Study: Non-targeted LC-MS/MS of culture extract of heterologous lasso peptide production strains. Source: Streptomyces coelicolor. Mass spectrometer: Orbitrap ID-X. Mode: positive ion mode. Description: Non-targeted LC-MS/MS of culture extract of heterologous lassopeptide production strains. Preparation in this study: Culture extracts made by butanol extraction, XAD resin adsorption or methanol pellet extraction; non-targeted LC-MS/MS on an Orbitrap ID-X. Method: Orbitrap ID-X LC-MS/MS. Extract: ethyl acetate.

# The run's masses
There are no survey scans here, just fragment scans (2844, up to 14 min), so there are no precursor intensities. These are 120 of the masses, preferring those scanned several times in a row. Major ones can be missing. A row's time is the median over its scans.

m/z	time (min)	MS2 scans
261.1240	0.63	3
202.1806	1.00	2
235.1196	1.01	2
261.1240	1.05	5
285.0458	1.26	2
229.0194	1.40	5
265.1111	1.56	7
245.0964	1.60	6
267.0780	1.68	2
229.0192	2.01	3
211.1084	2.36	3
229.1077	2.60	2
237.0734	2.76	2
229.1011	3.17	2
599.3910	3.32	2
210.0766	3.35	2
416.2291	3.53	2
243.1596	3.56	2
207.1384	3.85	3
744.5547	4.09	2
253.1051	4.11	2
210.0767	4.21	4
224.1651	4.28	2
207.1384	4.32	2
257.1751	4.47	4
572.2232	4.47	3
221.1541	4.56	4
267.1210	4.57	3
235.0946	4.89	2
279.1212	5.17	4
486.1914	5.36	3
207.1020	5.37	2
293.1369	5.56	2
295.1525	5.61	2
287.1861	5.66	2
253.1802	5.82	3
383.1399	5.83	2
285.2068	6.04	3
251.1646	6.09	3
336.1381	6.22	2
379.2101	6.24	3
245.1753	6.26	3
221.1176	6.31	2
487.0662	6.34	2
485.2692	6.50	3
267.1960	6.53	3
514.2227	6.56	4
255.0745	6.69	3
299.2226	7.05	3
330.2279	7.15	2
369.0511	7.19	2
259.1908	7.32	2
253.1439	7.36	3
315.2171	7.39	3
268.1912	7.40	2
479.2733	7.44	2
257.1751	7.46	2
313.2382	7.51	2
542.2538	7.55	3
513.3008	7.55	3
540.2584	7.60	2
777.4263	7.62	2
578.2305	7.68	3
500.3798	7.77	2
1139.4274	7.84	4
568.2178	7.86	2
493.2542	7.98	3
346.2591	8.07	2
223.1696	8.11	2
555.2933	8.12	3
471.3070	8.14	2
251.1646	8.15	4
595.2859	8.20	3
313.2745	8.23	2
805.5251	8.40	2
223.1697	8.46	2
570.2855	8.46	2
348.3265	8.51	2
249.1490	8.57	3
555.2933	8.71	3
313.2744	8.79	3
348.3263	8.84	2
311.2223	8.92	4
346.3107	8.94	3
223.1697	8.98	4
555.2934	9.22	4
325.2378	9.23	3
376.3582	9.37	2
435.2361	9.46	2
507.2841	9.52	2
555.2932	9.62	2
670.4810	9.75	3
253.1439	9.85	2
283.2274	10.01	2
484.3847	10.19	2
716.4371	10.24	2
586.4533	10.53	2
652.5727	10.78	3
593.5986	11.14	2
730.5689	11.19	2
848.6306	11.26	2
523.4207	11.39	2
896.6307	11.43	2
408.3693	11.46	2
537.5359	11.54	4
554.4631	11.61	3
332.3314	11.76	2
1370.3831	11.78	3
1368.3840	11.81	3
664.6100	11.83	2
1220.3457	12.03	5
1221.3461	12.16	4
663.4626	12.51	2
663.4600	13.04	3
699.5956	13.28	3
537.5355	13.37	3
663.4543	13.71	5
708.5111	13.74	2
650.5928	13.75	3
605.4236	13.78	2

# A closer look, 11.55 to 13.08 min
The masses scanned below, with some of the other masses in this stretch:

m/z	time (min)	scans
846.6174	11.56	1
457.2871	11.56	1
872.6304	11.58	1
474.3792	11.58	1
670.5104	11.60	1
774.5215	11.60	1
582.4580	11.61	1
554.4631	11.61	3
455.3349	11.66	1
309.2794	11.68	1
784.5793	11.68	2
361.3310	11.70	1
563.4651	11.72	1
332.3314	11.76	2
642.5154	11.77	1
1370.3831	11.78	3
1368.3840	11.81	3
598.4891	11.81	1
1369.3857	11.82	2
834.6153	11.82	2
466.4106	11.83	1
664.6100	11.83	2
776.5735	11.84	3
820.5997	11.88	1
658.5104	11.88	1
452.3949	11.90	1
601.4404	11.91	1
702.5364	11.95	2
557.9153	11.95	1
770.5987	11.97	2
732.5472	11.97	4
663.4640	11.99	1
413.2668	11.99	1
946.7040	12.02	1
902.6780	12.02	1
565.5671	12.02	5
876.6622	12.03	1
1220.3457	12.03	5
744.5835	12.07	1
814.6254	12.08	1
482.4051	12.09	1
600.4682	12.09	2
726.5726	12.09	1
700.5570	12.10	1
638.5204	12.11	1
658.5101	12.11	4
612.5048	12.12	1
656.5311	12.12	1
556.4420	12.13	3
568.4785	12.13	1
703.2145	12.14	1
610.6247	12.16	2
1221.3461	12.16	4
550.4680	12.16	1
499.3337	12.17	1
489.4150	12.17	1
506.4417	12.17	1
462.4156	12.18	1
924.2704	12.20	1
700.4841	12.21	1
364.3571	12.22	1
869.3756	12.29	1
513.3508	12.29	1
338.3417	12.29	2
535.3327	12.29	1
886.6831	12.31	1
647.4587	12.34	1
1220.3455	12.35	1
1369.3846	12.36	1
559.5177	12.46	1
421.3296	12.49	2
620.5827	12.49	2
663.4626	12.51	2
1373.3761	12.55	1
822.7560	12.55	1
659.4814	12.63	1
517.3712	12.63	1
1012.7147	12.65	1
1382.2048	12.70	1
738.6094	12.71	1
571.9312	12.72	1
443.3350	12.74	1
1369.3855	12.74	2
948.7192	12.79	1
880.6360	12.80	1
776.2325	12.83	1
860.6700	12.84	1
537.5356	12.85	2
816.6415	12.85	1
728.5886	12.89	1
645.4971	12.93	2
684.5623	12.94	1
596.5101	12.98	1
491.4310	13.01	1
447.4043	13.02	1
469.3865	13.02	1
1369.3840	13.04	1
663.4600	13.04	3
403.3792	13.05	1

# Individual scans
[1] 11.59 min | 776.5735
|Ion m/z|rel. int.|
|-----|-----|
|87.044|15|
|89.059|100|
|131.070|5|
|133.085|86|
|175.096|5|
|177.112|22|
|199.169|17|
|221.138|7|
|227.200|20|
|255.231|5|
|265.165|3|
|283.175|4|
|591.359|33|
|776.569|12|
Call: Assigned product ions: 591.359 C26H55O14+, 133.085 C6H13O3+, 89.059 C4H9O2+. Ion formula probably C38H82NO14+.
Ranked candidates for C38H78O14 [M+NH4]+: CCCCCCCCCCCCOCCOCCOCCOCCOCCOCCOCCOCCOCCOCCOCCOCCOCCO: 42% | something else: 58%

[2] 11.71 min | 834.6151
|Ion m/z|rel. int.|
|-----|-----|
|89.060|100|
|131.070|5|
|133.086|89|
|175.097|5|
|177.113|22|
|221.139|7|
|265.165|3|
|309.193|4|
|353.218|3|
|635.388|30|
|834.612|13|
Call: Likely formula C41H84O15 ([M+NH4]+, ion C41H88NO15+). Class: Organooxygen compounds. A better scan would help confirm this.
Ranked candidates for C41H84O15 [M+NH4]+: CCCCCCCCCCCCCOCCOCCOCCOCCOCCOCCOCCOCCOCCOCCOCCOCCOCCOCCO: 35% | CC(C)CCCCCCCCCCOCCOCCOCCOCCOCCOCCOCCOCCOCCOCCOCCOCCOCCOCCO: 3% | something else: 62%

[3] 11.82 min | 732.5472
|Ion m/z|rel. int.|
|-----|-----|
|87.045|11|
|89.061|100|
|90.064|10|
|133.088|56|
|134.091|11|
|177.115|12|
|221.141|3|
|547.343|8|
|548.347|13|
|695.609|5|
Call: Ion formula probably C36H78NO13+.

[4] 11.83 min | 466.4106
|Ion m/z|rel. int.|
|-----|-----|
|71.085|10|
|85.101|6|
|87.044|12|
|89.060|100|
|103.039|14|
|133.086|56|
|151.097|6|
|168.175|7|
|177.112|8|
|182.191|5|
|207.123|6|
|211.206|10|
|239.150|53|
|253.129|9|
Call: [M+NH4]+ of C25H52O6; a weak lead is CCCCCCCCCCCCCCCOCCOCCOCCOCCOCCO or something close to it.

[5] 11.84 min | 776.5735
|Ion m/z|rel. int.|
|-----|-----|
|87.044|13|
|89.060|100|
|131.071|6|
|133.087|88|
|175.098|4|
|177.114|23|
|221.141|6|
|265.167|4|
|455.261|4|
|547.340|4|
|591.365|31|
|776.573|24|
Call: Ion formula probably C38H82NO14+. This spectrum alone may not be enough to confirm it.
Ranked candidates for C38H78O14 [M+NH4]+: CCCCCCCCCCCCOCCOCCOCCOCCOCCOCCOCCOCCOCCOCCOCCOCCOCCO: 23% | something else: 77%

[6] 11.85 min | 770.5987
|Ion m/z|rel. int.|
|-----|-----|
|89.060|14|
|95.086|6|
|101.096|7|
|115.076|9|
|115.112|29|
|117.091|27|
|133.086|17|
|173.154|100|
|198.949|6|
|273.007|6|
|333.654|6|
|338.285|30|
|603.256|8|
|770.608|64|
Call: By mass alone: 173.154 C10H21O2+, 133.086 C6H13O3+, 117.091 C6H13O2+, 115.112 C7H15O+, 89.060 C4H9O2+. Commonly read as 133.086 (polyethylene glycol unit), though other structures fit.

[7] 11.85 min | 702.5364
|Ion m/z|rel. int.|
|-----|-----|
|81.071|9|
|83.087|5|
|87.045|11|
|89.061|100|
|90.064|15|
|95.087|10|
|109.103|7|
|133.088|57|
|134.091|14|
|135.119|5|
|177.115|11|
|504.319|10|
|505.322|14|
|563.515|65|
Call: Ion formula probably C35H76NO12+. A better scan would help confirm this.

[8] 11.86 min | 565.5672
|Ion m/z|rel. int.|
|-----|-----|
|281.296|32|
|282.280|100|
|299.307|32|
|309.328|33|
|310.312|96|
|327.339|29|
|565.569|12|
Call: Ion formula probably C36H73N2O2+. A better scan would help confirm this.

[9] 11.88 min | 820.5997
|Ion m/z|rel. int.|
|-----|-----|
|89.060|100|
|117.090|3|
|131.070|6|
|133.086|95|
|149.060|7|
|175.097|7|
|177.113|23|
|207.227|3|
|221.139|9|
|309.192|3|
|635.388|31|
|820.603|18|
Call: By mass alone: 133.086 C6H13O3+, 131.070 C6H11O3+, 89.060 C4H9O2+. Commonly read as 133.086 (polyethylene glycol unit), 89.060 (polyethylene glycol unit), though other structures fit.

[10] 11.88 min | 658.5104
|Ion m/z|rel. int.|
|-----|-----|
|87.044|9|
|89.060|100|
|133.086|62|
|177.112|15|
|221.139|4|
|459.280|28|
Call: Assigned product ions: 459.280 C20H43O11+, 177.112 C8H17O4+, 133.086 C6H13O3+, 89.060 C4H9O2+, 87.044 C4H7O2+. Likely formula C33H68O11 ([M+NH4]+, ion C33H72NO11+).
Ranked candidates for C33H68O11 [M+NH4]+: C13-Alcohol-10-ethoxylate, CCCCCCCCCCCCCOCCOCCOCCOCCOCCOCCOCCOCCOCCOCCO: 23% | CCCCCCCCCCCC(C)OCCOCCOCCOCCOCCOCCOCCOCCOCCOCCO: 20% | CC(C)CCCCCCCCCCOCCOCCOCCOCCOCCOCCOCCOCCOCCOCCO: 5% | something else: 52%

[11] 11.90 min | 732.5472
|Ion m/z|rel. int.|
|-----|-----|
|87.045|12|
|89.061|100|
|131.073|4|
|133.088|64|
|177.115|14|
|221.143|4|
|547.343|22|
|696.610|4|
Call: Ion formula probably C36H78NO13+. A better scan would help confirm this.

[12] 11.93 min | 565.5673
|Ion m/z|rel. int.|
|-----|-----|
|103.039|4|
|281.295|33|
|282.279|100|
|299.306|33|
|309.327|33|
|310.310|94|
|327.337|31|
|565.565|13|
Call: [M+H]+ of C36H72N2O2; probably N-[2-(hexadecanoylamino)ethyl]octadecanamide, CCCCCCCCCCCCCCCCCC(=O)NCCNC(=O)CCCCCCCCCCCCCCC or a near isomer. Class: Fatty Acyls.

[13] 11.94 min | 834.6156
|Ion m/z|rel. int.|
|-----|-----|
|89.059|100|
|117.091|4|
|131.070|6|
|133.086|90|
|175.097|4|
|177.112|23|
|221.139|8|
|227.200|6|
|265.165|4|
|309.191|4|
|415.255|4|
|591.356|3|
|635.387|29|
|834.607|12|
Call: Likely formula C41H84O15 ([M+NH4]+, ion C41H88NO15+). Class: Organooxygen compounds. A better scan would help confirm this.
Ranked candidates for C41H84O15 [M+NH4]+: CCCCCCCCCCCCCOCCOCCOCCOCCOCCOCCOCCOCCOCCOCCOCCOCCOCCOCCO: 35% | CC(C)CCCCCCCCCCOCCOCCOCCOCCOCCOCCOCCOCCOCCOCCOCCOCCOCCOCCO: 3% | something else: 62%

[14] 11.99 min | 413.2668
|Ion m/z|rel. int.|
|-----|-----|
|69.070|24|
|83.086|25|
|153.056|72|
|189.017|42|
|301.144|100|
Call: Assigned ions: 83.086 C6H11+, 69.070 C5H9+. Ion formula probably C24H38NaO4+.

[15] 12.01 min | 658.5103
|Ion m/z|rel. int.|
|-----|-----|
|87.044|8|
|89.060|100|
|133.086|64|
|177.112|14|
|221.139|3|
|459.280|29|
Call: Fragment formulas: 459.280 C20H43O11+, 133.086 C6H13O3+, 89.060 C4H9O2+. Likely formula C33H68O11 ([M+NH4]+, ion C33H72NO11+).
Ranked candidates for C33H68O11 [M+NH4]+: C13-Alcohol-10-ethoxylate, CCCCCCCCCCCCCOCCOCCOCCOCCOCCOCCOCCOCCOCCOCCO: 23% | CCCCCCCCCCCC(C)OCCOCCOCCOCCOCCOCCOCCOCCOCCOCCO: 20% | CC(C)CCCCCCCCCCOCCOCCOCCOCCOCCOCCOCCOCCOCCOCCO: 5% | something else: 52%

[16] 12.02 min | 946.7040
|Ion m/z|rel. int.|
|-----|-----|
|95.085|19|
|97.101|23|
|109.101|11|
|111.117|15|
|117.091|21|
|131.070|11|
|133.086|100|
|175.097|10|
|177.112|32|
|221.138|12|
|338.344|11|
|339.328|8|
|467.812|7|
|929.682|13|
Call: By mass alone: 133.086 C6H13O3+, 117.091 C6H13O2+, 111.117 C8H15+, 97.101 C7H13+, 95.085 C7H11+. Commonly read as 133.086 (polyethylene glycol unit), though other structures fit.

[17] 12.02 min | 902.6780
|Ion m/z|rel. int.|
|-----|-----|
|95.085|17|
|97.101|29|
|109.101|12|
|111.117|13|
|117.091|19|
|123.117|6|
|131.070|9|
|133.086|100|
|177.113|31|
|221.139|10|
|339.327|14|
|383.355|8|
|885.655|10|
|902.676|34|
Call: Ion formula probably C46H96NO15+. This ion alone may not settle the call.

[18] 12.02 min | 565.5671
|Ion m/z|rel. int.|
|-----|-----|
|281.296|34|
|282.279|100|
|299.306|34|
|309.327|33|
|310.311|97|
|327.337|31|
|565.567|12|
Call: Fragments: 310.311 C20H40NO+, 282.279 C18H36NO+. [M+H]+ of C36H72N2O2; probably N-[2-(hexadecanoylamino)ethyl]octadecanamide, CCCCCCCCCCCCCCCCCC(=O)NCCNC(=O)CCCCCCCCCCCCCCC or a near isomer. Class: Fatty Acyls.

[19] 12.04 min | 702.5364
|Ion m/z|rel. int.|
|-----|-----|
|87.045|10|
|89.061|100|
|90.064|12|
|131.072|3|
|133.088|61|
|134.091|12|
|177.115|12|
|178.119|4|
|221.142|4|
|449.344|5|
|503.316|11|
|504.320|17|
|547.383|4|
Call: Ion formula probably C35H76NO12+.

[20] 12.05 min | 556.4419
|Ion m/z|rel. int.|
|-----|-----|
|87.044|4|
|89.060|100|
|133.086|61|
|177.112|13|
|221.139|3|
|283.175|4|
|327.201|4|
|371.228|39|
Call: Peaks explained: 371.228 C16H35O9+, 327.201 C14H31O8+, 177.112 C8H17O4+, 133.086 C6H13O3+, 89.060 C4H9O2+, 87.044 C4H7O2+. [M+NH4]+ of C28H58O9; probably Octaethylene glycol monododecyl ether, CCCCCCCCCCCCOCCOCCOCCOCCOCCOCCOCCOCCO or a near isomer. Class: Organooxygen compounds.

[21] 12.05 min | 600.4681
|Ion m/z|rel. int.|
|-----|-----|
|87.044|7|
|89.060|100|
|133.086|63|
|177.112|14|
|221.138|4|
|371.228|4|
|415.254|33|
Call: Fragment formulas: 133.086 C6H13O3+, 89.060 C4H9O2+. [M+NH4]+ of C30H62O10; probably Polidocanol, CCCCCCCCCCCCOCCOCCOCCOCCOCCOCCOCCOCCOCCO or a near isomer.

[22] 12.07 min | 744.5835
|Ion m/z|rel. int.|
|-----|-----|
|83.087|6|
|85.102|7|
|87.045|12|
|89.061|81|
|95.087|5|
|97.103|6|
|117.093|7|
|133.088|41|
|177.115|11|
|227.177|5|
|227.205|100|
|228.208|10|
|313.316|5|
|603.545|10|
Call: Ion formula probably C38H82NO12+. This spectrum alone may not be enough to confirm it.

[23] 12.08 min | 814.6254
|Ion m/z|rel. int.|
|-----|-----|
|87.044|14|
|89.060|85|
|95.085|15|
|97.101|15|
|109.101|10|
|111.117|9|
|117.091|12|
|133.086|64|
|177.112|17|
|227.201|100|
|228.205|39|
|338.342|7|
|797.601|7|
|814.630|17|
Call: Fragments: 227.201 C14H27O2+, 177.112 C8H17O4+, 133.086 C6H13O3+, 89.060 C4H9O2+. Ion formula probably C42H88NO13+.

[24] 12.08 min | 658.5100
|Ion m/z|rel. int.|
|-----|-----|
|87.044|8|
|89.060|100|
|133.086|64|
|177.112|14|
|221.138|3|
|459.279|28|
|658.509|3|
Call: Assigned product ions: 459.279 C20H43O11+, 177.112 C8H17O4+, 133.086 C6H13O3+, 89.060 C4H9O2+, 87.044 C4H7O2+. Likely formula C33H68O11 ([M+NH4]+, ion C33H72NO11+). Class: Organooxygen compounds.
Ranked candidates for C33H68O11 [M+NH4]+: C13-Alcohol-10-ethoxylate, CCCCCCCCCCCCCOCCOCCOCCOCCOCCOCCOCCOCCOCCOCCO: 23% | CCCCCCCCCCCC(C)OCCOCCOCCOCCOCCOCCOCCOCCOCCOCCO: 20% | CC(C)CCCCCCCCCCOCCOCCOCCOCCOCCOCCOCCOCCOCCOCCO: 5% | something else: 52%

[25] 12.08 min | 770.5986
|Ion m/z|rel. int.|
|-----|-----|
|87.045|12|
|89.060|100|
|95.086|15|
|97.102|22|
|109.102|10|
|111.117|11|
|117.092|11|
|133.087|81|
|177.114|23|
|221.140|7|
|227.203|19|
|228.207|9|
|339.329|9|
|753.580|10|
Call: Ion formula probably C40H84NO12+. This ion alone may not settle the call.

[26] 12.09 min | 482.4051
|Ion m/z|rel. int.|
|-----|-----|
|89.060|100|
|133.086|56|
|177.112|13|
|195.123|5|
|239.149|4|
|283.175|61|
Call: Assigned product ions: 283.175 C12H27O7+, 195.123 C8H19O5+. Likely formula C25H52O7 ([M+NH4]+, ion C25H56NO7+).
Ranked candidates for C25H52O7 [M+NH4]+: CCCCCCCCCCCCCOCCOCCOCCOCCOCCOCCO: 27% | CCCCCCCCCCCC(C)OCCOCCOCCOCCOCCOCCO (in silico): 8% | something else: 65%

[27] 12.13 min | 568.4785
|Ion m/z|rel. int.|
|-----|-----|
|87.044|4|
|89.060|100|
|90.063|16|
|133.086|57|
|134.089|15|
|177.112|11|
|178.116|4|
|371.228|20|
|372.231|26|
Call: Likely formula C30H62O8 ([M+NH4]+, ion C30H66NO8+).
Ranked candidates for C30H62O8 [M+NH4]+: CCCCCCCCCCCCCCCCOCCOCCOCCOCCOCCOCCOCCO: 51% | something else: 49%

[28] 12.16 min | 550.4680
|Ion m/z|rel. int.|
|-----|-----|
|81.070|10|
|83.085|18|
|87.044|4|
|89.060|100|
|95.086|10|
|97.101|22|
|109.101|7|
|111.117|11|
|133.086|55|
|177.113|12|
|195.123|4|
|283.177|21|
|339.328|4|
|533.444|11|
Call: Fragment formulas: 111.117 C8H15+, 97.101 C7H13+, 83.085 C6H11+, 81.070 C6H9+. Composition C30H64NO7+; not identified further.

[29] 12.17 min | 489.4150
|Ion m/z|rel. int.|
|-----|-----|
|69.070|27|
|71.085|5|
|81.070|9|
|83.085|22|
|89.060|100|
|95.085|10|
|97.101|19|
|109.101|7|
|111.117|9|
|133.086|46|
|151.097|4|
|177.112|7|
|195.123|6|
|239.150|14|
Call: Peaks explained: 239.150 C10H23O6+, 97.101 C7H13+, 83.085 C6H11+, 69.070 C5H9+. Composition C28H57O6+; not identified further. Class: Organooxygen compounds.

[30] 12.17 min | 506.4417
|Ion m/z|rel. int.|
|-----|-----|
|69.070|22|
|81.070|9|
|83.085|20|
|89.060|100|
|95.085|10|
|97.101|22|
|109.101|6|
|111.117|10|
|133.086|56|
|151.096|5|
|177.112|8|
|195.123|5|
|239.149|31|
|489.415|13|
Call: Assigned product ions: 239.149 C10H23O6+, 97.101 C7H13+, 69.070 C5H9+. Likely formula C28H56O6 ([M+NH4]+, ion C28H60NO6+).
Ranked candidates for C28H56O6 [M+NH4]+: CCCCCCCCC=CCCCCCCCCOCCOCCOCCOCCOCCO: 49% | something else: 51%

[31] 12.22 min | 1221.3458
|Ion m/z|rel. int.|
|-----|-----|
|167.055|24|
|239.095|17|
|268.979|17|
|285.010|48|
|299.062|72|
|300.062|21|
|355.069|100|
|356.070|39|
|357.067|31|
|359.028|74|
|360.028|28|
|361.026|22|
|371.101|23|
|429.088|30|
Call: Likely siloxane background ion.

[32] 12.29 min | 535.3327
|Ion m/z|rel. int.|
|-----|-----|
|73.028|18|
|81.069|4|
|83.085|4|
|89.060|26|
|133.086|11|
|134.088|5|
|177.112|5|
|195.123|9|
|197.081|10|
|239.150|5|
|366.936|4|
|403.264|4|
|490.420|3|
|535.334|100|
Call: By mass alone: 133.086 C6H13O3+, 89.060 C4H9O2+, 83.085 C6H11+, 81.069 C6H9+, 73.028 C3H5O2+. Commonly read as 133.086 (polyethylene glycol unit), 89.060 (polyethylene glycol unit), though other structures fit.

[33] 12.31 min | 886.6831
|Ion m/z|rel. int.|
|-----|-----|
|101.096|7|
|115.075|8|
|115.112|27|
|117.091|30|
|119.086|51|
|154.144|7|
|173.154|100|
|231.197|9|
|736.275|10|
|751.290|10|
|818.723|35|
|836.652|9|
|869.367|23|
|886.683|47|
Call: By mass alone: 173.154 C10H21O2+, 119.086 C9H11+, 117.091 C6H13O2+, 115.112 C7H15O+, 115.075 C6H11O2+.

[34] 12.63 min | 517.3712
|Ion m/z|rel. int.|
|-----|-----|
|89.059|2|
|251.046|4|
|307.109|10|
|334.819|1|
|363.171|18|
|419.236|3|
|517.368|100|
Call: Composition C26H54NaO8+; not identified further. This ion alone may not settle the call.

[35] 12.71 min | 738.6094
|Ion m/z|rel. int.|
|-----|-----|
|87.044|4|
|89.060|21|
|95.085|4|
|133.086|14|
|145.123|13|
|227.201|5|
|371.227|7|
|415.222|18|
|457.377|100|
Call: By mass alone: 145.123 C8H17O2+, 133.086 C6H13O3+, 89.060 C4H9O2+. Commonly read as 89.060 (polyethylene glycol unit), though other structures fit.

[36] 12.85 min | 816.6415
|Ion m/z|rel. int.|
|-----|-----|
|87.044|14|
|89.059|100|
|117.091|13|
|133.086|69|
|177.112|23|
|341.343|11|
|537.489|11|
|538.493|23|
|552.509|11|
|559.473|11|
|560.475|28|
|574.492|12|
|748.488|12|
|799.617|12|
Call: Assigned ions: 133.086 C6H13O3+, 89.059 C4H9O2+. Likely formula C42H86O13 ([M+NH4]+, ion C42H90NO13+).
Ranked candidates for C42H86O13 [M+NH4]+: CCCCCCCCCCCCCCCCCCOCCOCCOCCOCCOCCOCCOCCOCCOCCOCCOCCOCCO: 20% | something else: 80%

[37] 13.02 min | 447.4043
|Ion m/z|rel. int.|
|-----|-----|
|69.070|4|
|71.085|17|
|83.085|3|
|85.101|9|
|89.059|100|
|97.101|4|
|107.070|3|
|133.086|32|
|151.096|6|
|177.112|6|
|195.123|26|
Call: Assigned product ions: 195.123 C8H19O5+, 71.085 C5H11+. [M+H]+ of C26H54O5; a weak lead is 2-[2-[2-(2-octadecoxyethoxy)ethoxy]ethoxy]ethanol, CCCCCCCCCCCCCCCCCCOCCOCCOCCOCCO or something close to it. Class: Organooxygen compounds.

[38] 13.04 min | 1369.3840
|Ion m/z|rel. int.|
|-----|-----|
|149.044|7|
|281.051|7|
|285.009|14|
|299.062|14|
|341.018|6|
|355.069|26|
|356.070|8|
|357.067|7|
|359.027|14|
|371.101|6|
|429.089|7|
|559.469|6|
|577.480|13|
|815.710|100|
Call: Likely siloxane background ion.

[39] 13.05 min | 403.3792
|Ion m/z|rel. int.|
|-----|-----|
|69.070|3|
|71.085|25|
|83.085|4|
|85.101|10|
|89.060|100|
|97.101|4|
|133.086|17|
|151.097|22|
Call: Assigned product ions: 151.097 C6H15O4+, 71.085 C5H11+. [M+H]+ of C24H50O4; probably 2-[2-(2-octadecoxyethoxy)ethoxy]ethanol, CCCCCCCCCCCCCCCCCCOCCOCCOCCO or a near isomer.

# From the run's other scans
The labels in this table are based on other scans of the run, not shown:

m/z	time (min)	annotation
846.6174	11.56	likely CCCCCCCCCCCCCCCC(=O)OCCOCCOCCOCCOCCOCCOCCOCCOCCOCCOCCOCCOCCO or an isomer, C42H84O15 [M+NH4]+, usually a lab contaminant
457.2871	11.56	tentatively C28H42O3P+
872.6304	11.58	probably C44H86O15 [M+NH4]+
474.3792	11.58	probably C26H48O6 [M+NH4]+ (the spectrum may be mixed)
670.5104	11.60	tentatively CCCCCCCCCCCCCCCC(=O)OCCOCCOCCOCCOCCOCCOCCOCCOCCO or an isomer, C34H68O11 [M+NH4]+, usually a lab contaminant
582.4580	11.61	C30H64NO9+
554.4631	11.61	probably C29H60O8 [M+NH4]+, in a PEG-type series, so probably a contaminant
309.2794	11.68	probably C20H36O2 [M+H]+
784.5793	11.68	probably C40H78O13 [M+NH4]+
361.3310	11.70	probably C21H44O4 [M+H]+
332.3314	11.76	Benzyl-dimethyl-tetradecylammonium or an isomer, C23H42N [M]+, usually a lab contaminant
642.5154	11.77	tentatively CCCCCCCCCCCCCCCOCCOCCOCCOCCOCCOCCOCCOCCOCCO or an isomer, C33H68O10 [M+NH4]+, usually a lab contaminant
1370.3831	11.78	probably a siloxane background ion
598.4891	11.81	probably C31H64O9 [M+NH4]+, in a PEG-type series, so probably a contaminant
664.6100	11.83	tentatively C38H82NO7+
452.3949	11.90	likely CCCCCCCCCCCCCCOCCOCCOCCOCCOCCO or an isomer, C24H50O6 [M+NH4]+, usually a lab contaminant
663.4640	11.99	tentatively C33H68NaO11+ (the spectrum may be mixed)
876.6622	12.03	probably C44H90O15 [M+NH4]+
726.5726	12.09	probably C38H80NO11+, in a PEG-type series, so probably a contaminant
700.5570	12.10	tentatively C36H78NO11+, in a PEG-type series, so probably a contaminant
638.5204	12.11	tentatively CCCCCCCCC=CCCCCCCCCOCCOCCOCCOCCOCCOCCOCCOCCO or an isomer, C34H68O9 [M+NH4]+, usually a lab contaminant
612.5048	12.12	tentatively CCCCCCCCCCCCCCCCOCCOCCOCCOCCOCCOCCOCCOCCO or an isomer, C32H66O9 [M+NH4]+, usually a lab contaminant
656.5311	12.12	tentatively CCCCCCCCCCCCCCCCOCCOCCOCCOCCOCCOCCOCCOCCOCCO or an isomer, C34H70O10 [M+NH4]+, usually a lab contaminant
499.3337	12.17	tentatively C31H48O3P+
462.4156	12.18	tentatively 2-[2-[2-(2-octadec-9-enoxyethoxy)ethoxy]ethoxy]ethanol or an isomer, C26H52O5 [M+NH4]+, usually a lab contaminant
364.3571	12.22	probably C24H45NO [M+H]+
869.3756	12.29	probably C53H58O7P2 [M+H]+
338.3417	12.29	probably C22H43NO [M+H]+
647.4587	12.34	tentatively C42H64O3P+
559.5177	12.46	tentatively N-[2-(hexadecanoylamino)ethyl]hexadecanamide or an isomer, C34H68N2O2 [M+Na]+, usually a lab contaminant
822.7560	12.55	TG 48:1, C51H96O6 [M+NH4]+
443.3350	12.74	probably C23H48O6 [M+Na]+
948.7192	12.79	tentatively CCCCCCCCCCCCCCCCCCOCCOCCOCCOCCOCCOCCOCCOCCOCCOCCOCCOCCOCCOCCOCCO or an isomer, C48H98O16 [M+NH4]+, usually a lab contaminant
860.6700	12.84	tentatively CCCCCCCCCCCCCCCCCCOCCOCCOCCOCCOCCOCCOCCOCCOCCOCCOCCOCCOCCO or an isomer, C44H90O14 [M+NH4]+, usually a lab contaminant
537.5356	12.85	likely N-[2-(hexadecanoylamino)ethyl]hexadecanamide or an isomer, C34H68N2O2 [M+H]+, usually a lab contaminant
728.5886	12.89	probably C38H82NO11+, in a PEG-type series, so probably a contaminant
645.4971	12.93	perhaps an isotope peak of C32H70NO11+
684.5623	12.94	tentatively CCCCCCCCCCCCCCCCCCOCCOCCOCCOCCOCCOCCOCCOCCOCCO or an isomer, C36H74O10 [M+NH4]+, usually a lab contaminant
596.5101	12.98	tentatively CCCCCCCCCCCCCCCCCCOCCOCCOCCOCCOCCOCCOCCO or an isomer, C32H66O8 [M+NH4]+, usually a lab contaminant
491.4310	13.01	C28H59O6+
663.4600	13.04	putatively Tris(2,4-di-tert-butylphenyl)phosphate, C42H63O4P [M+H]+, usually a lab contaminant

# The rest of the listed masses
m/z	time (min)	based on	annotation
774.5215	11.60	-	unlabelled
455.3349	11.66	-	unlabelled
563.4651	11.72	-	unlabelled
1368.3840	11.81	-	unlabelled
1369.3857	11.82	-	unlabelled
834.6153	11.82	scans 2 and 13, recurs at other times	probably C41H84O15 [M+NH4]+ (perhaps background, or a peak's tail)
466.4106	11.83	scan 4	tentatively CCCCCCCCCCCCCCCOCCOCCOCCOCCOCCO or an isomer, C25H52O6 [M+NH4]+, usually a lab contaminant
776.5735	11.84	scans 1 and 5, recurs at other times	tentatively C38H82NO14+ (perhaps background, or a peak's tail)
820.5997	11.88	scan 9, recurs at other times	unlabelled (perhaps background, or a peak's tail)
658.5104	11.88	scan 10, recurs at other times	probably C33H68O11 [M+NH4]+ (perhaps background, or a peak's tail)
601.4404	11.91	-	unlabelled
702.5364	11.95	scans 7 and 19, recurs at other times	tentatively C35H76NO12+ (perhaps background, or a peak's tail)
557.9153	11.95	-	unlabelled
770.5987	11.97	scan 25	tentatively C40H84NO12+, in a PEG-type series, so probably a contaminant
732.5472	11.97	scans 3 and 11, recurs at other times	tentatively C36H78NO13+ (perhaps background, or a peak's tail)
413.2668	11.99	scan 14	tentatively C24H38NaO4+
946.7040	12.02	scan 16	unlabelled
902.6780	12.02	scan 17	tentatively C46H96NO15+
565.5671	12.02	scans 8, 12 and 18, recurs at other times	likely N-[2-(hexadecanoylamino)ethyl]octadecanamide or an isomer, C36H72N2O2 [M+H]+, usually a lab contaminant (perhaps background, or a peak's tail)
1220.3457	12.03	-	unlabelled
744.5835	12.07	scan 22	tentatively C38H82NO12+, in a PEG-type series, so probably a contaminant
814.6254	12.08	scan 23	tentatively C42H88NO13+, in a PEG-type series, so probably a contaminant
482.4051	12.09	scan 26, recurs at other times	probably C25H52O7 [M+NH4]+ (perhaps background, or a peak's tail)
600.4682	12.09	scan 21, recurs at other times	likely Polidocanol or an isomer, C30H62O10 [M+NH4]+, usually a lab contaminant (perhaps background, or a peak's tail)
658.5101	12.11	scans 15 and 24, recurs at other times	probably C33H68O11 [M+NH4]+ (perhaps background, or a peak's tail)
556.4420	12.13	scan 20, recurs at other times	likely Octaethylene glycol monododecyl ether or an isomer, C28H58O9 [M+NH4]+, usually a lab contaminant (perhaps background, or a peak's tail)
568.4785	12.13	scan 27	probably C30H62O8 [M+NH4]+, in a PEG-type series, so probably a contaminant
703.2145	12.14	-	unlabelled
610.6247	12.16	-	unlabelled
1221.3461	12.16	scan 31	probably a siloxane background ion
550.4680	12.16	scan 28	C30H64NO7+, in a PEG-type series, so probably a contaminant
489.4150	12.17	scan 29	C28H57O6+
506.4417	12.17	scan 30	probably C28H56O6 [M+NH4]+, in a PEG-type series, so probably a contaminant
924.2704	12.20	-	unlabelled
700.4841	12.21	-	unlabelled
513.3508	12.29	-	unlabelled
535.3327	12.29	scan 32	unlabelled
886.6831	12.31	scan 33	unlabelled
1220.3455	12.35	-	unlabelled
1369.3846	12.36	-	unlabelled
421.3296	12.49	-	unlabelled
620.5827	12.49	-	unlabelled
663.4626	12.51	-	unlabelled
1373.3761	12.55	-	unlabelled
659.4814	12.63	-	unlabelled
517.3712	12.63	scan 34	probably C26H54NaO8+
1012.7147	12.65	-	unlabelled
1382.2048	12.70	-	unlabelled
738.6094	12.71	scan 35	unlabelled
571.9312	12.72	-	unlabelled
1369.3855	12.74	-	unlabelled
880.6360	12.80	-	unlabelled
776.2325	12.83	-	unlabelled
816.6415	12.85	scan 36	probably C42H86O13 [M+NH4]+, in a PEG-type series, so probably a contaminant
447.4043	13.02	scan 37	tentatively 2-[2-[2-(2-octadecoxyethoxy)ethoxy]ethoxy]ethanol or an isomer, C26H54O5 [M+H]+, usually a lab contaminant
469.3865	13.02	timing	probably [M+Na]+ of the molecule that gives 447.4043 (C26H54O5), usually a lab contaminant
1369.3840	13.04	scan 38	probably a siloxane background ion
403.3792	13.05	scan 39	likely 2-[2-(2-octadecoxyethoxy)ethoxy]ethanol or an isomer, C24H50O4 [M+H]+, usually a lab contaminant

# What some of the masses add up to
- At 13.02 min, 2 masses probably come from one molecule, tentatively 2-[2-[2-(2-octadecoxyethoxy)ethoxy]ethoxy]ethanol or an isomer (C26H54O5), usually a lab contaminant: 447.4043 [M+H]+ and 469.3865 [M+Na]+.